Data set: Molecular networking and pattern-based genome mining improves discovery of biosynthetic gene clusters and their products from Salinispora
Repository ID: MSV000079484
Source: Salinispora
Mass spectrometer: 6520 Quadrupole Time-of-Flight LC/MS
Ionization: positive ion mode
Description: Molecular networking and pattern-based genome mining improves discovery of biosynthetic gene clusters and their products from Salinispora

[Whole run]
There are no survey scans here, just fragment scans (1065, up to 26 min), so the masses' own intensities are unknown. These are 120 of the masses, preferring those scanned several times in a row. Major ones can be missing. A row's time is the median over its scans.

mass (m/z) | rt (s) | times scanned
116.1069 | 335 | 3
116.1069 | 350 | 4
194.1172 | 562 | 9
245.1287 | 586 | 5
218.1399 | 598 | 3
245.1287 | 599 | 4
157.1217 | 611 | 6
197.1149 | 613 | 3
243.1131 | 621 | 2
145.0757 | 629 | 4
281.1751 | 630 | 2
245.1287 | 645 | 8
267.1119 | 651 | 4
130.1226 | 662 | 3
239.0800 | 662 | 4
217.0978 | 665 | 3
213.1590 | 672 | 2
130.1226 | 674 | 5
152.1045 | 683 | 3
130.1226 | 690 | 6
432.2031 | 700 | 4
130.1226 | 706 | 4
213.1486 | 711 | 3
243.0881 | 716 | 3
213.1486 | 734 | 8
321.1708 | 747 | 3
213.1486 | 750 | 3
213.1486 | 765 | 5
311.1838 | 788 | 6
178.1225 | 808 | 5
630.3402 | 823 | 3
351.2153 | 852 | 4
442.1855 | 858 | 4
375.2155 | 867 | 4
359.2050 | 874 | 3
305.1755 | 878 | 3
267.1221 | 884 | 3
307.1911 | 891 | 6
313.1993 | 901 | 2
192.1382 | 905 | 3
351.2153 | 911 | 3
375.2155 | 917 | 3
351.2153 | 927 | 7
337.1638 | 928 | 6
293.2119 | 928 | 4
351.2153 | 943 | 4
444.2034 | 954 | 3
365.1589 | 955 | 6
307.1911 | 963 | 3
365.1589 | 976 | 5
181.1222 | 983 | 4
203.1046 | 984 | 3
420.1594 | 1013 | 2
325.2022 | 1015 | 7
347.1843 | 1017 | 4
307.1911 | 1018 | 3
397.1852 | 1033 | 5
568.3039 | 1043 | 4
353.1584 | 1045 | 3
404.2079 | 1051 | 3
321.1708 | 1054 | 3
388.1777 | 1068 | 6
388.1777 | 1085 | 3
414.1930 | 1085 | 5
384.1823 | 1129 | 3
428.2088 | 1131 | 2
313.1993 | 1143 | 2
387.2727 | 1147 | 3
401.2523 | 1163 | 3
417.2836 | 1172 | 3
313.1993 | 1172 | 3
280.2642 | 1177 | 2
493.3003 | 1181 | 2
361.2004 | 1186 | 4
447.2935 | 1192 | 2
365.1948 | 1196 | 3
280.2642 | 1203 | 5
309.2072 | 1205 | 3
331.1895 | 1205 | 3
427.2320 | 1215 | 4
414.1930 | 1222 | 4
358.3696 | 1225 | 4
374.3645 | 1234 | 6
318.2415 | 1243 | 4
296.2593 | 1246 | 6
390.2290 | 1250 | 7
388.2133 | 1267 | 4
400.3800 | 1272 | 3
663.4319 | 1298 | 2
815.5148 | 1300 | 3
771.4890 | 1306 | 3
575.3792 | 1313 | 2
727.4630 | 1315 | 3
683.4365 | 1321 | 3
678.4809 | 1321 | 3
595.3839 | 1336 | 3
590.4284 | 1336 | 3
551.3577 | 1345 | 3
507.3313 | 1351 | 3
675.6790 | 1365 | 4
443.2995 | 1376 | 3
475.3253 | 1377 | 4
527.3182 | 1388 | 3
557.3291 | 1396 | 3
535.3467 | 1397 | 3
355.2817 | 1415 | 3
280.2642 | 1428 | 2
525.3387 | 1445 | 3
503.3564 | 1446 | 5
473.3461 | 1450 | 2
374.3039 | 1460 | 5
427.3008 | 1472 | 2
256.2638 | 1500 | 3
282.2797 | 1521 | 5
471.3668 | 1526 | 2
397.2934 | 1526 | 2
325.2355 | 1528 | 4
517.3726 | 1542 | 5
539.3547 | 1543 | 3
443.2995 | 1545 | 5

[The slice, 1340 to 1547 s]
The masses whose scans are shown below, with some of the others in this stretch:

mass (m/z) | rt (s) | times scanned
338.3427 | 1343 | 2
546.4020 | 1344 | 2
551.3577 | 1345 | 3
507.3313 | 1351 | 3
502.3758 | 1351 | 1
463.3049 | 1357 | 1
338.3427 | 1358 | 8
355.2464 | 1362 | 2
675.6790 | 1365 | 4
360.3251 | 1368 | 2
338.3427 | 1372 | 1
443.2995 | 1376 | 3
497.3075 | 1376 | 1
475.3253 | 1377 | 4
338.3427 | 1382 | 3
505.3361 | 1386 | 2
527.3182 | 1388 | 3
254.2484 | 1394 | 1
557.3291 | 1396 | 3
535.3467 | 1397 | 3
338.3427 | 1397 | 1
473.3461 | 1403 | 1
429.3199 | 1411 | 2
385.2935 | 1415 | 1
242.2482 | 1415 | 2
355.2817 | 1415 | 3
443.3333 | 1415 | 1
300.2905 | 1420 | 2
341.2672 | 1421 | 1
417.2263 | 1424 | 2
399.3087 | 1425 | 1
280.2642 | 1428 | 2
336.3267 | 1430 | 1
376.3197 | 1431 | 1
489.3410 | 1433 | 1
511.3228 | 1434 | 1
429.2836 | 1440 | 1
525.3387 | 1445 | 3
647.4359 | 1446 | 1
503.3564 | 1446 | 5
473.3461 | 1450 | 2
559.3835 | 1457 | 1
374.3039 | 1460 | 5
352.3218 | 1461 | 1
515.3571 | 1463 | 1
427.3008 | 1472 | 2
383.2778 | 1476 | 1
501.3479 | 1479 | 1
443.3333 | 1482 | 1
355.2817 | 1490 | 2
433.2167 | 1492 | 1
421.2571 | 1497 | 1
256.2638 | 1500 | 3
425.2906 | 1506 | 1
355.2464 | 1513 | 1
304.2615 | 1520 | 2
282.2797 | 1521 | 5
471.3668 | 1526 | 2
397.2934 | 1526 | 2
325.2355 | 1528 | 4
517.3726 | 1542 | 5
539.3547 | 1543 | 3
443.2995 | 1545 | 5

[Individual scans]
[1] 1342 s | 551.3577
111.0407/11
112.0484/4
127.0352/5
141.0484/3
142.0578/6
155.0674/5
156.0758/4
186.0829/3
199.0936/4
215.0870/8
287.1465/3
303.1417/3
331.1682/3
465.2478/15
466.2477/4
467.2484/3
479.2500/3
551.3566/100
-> Fragment formulas: 465.2478 C25H37O8+, 303.1417 C14H23O7+, 287.1465 C14H23O6+, 215.0870 C17H11+. Ion formula C31H51O8+; adduct and structure open.

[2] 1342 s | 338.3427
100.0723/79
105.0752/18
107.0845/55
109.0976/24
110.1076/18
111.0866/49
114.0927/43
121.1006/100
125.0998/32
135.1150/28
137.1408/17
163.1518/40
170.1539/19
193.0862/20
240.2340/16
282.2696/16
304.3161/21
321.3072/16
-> Best ion formula, uncertain: C22H44NO+. Some main peaks are unassigned, so the spectrum may be mixed.

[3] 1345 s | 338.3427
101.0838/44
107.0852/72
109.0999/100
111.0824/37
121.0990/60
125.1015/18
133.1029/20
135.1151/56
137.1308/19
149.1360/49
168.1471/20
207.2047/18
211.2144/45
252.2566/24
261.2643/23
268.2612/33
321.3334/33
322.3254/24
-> Ion formula C22H44NO+; adduct and structure open. A better scan would help confirm this. Some main peaks are unassigned, so the spectrum may be mixed.

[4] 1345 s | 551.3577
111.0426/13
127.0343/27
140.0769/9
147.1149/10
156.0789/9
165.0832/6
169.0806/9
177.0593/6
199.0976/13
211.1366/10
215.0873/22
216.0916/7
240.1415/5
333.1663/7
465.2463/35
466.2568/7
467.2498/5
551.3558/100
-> Best ion formula, uncertain: C31H51O8+. A better scan would help confirm this.

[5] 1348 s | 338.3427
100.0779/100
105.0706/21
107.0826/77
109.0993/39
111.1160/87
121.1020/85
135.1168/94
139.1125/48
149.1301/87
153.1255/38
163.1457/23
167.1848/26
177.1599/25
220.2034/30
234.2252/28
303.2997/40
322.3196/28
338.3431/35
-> Best ion formula, uncertain: C22H44NO+. Some main peaks are unassigned, so the spectrum may be mixed.

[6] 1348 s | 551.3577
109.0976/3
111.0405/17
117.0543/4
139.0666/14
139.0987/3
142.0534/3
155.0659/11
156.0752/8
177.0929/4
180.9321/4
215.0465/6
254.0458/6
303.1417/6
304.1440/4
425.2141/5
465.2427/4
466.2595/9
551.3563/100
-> Best ion formula, uncertain: C31H51O8+. A better scan would help confirm this.

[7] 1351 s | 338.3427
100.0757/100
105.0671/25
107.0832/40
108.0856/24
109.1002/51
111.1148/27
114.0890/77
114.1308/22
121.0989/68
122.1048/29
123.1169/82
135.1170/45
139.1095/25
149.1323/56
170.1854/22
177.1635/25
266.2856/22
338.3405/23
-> Tentatively the lipid FA 22:1 amide (C22H43NO, [M+H]+).

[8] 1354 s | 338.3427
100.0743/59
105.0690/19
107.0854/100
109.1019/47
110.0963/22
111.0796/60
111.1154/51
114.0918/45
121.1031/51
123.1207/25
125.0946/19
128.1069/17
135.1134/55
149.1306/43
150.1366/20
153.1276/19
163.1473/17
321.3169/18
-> Neutral losses: NH3 to 321.3169. Peaks explained: 111.1154 C8H15+, 111.0796 C7H11O+, 107.0854 C8H11+, 100.0743 C5H10NO+. Ion C22H44NO+, likely [M+H]+ of C22H43NO; structure open. Class: Fatty Acyls.

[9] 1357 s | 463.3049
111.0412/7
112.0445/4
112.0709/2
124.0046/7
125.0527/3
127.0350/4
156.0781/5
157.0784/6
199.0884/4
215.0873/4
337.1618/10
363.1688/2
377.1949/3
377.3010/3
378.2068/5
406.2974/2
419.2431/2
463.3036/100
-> Tentatively C=CC(=C)CCC1(C)C(C)CC(OC)C23C(=CC(OC(=O)C(C)CC)CC12)C(OC)OC3O (C27H42O6, [M+H]+).

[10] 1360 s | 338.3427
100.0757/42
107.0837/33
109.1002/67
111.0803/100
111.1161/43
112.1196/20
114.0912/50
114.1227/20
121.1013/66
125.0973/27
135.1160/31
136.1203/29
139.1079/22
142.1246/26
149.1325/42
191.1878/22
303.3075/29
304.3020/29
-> Ion formula C22H44NO+; adduct and structure open.

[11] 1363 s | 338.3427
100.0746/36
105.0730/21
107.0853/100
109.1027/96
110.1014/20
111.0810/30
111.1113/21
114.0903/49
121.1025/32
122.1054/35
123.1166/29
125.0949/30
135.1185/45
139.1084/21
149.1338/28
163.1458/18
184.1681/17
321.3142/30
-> Fragments: 114.0903 C6H12NO+, 109.1027 C8H13+, 107.0853 C8H11+, 100.0746 C5H10NO+. Ion formula C22H44NO+; adduct and structure open.

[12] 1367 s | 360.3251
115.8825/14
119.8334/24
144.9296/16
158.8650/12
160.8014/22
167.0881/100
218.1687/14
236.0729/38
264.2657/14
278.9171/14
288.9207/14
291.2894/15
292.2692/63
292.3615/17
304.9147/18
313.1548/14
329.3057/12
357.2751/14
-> Ion formula C22H43NNaO+; adduct and structure open. Another ion of the same compound would help confirm this. Some main peaks are unassigned, so the spectrum may be mixed.

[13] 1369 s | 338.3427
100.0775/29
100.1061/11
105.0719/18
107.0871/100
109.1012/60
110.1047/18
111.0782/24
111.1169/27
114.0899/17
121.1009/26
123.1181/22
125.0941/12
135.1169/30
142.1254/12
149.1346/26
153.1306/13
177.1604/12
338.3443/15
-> Best ion formula, uncertain: C22H44NO+.

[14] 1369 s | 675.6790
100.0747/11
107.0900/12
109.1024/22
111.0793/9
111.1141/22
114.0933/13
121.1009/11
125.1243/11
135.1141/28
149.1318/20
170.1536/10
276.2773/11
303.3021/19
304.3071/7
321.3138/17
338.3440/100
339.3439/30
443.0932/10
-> Best ion formula, uncertain: C44H87N2O2+. Another ion of the same compound would help confirm this.

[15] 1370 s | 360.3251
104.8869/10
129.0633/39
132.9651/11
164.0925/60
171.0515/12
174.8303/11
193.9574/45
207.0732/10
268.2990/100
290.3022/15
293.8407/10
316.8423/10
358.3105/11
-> Ion formula C22H43NNaO+; adduct and structure open. Another ion of the same compound would help confirm this. Some main peaks are unassigned, so the spectrum may be mixed.

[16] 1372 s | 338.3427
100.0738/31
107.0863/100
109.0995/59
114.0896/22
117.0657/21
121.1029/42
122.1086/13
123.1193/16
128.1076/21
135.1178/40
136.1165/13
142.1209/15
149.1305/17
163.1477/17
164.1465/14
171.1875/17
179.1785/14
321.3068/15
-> Assigned ions: 179.1785 C13H23+, 163.1477 C12H19+, 135.1178 C10H15+, 128.1076 C7H14NO+, 107.0863 C8H11+. Ion formula C22H44NO+; adduct and structure open. Some main peaks are unassigned, so the spectrum may be mixed.

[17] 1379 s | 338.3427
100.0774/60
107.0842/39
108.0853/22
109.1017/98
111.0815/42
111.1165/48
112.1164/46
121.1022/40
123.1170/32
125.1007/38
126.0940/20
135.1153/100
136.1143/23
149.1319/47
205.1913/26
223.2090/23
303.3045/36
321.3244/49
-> Neutral losses: H2O + NH3 to 303.3045. Ion formula C22H44NO+; adduct and structure open.

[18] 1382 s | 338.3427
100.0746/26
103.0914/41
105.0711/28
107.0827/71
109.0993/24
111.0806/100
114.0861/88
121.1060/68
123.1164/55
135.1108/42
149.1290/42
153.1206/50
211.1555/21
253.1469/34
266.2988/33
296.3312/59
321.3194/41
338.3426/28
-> Neutral losses: C2H2O to 296.3312. Best ion formula, uncertain: C22H44NO+. Some main peaks are unassigned, so the spectrum may be mixed.

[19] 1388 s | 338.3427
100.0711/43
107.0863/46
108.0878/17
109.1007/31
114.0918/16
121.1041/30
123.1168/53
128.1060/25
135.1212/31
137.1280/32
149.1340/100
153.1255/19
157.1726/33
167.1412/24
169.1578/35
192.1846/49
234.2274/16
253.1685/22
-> Best ion formula, uncertain: C22H44NO+. Some main peaks are unassigned, so the spectrum may be mixed.

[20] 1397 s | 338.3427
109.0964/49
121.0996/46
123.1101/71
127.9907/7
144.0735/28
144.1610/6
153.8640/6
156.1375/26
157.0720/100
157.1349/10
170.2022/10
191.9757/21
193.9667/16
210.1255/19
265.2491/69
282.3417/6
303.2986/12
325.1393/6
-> Best ion formula, uncertain: C22H44NO+. A better scan would help confirm this. Some main peaks are unassigned, so the spectrum may be mixed.

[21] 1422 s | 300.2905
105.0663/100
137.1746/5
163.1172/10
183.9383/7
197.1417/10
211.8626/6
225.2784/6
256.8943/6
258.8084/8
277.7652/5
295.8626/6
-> Best ion formula, uncertain: C18H38NO2+. Some main peaks are unassigned, so the spectrum may be mixed.

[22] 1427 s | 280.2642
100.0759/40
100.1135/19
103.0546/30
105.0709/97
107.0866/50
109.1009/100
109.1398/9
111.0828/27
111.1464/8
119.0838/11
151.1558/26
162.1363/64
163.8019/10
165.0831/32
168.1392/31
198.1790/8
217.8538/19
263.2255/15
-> Assigned ions: 109.1009 C8H13+, 107.0866 C8H11+, 105.0709 C8H9+. Best ion formula, uncertain: C18H34NO+.

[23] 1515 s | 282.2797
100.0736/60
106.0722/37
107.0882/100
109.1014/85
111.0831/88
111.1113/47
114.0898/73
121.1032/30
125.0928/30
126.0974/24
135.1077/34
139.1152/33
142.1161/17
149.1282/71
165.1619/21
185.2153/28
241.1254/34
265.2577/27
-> Peaks explained: 114.0898 C6H12NO+, 109.1014 C8H13+. Best ion formula, uncertain: C18H36NO+. Some main peaks are unassigned, so the spectrum may be mixed.

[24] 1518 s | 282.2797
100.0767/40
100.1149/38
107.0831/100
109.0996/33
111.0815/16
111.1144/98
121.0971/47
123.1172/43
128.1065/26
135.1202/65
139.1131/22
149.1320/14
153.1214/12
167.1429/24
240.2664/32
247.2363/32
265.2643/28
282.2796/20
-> Best ion formula, uncertain: C18H36NO+. Some main peaks are unassigned, so the spectrum may be mixed.

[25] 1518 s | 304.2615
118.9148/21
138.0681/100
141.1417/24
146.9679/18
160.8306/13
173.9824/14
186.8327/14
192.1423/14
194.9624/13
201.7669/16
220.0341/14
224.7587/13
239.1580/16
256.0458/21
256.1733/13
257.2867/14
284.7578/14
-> Best ion formula, uncertain: C18H35NNaO+. Another ion of the same compound would help confirm this. Some main peaks are unassigned, so the spectrum may be mixed.

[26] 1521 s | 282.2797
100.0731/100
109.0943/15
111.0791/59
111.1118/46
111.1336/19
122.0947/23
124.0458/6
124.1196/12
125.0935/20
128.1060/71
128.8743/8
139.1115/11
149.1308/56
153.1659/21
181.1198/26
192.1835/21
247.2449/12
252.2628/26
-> Best ion formula, uncertain: C18H36NO+. A better scan would help confirm this. Some main peaks are unassigned, so the spectrum may be mixed.

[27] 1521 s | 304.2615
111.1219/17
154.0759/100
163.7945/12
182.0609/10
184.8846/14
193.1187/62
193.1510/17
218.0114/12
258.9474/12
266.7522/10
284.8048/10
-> Best ion formula, uncertain: C18H35NNaO+. Another ion of the same compound would help confirm this. Some main peaks are unassigned, so the spectrum may be mixed.

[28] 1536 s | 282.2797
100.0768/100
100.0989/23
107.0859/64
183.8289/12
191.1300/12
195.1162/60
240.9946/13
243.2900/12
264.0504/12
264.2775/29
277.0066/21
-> Peaks explained: 107.0859 C8H11+, 100.0768 C5H10NO+. Best ion formula, uncertain: C18H36NO+. Some main peaks are unassigned, so the spectrum may be mixed.

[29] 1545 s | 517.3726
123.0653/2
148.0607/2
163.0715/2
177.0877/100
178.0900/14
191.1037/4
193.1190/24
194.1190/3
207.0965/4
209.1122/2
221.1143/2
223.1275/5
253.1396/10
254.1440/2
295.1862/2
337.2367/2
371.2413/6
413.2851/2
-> Best ion formula, uncertain: C24H49N6O6+.
Candidates for C24H48N6O6 [M+H]+, with the chance of each:
CCCCOCN(COC)c1nc(N(COC)COCCCC)nc(N(COC)COCCCC)n1 (0.16)
something else (0.84)

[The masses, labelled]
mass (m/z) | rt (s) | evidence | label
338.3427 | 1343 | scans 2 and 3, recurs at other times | tentatively C22H44NO+ (the spectrum may be mixed) (perhaps background, or a peak's tail)
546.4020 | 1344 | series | probably a PEG-type polymer or detergent, one of a series with steps of C2H4O
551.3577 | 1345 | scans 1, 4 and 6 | probably C31H51O8+, in a PEG-type series, so probably a contaminant
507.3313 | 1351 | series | probably a PEG-type polymer or detergent, one of a series with steps of C2H4O
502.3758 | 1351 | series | probably a PEG-type polymer or detergent, one of a series with steps of C2H4O
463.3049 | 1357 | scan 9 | tentatively C=CC(=C)CCC1(C)C(C)CC(OC)C23C(=CC(OC(=O)C(C)CC)CC12)C(OC)OC3O, C27H42O6 [M+H]+, though it lies in a PEG-type series
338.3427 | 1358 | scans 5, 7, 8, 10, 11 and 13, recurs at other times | tentatively FA 22:1 amide, C22H43NO [M+H]+, usually a lab contaminant (perhaps background, or a peak's tail)
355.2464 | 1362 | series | probably a PEG-type polymer or detergent, one of a series with steps of C2H4O
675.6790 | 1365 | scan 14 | tentatively C44H87N2O2+
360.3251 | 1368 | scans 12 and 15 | probably C22H43NNaO+ (the spectrum may be mixed)
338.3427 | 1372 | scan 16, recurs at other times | probably C22H44NO+ (the spectrum may be mixed) (perhaps background, or a peak's tail)
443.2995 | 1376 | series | probably a PEG-type polymer or detergent, one of a series with steps of C2H4O
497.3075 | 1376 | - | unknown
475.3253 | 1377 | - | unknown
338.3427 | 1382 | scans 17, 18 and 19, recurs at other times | C22H44NO+ (perhaps background, or a peak's tail)
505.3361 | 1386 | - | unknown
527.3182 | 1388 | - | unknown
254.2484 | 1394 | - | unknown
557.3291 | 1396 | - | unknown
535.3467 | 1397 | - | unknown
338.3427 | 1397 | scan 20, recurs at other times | tentatively C22H44NO+ (the spectrum may be mixed) (perhaps background, or a peak's tail)
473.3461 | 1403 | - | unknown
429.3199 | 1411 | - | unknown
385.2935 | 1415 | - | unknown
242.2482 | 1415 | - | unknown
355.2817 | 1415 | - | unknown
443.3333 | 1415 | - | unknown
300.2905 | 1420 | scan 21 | tentatively C18H38NO2+ (the spectrum may be mixed)
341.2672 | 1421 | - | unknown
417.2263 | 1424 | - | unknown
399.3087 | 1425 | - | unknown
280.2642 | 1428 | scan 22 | tentatively C18H34NO+
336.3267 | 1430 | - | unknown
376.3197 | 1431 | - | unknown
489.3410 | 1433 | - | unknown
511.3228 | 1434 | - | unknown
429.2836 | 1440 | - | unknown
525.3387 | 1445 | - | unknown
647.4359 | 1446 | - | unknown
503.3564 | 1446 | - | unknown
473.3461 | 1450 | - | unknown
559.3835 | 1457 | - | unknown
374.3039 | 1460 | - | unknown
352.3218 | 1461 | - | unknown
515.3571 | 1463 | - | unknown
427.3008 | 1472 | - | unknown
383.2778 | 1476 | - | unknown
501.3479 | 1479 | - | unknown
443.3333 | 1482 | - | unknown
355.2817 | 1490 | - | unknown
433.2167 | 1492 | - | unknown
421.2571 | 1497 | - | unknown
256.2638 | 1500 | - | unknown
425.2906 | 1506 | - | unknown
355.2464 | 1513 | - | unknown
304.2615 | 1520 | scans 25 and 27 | tentatively C18H35NNaO+ (the spectrum may be mixed)
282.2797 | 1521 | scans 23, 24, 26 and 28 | tentatively C18H36NO+ (the spectrum may be mixed)
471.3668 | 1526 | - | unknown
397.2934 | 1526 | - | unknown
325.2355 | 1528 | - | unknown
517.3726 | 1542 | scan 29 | tentatively C24H49N6O6+
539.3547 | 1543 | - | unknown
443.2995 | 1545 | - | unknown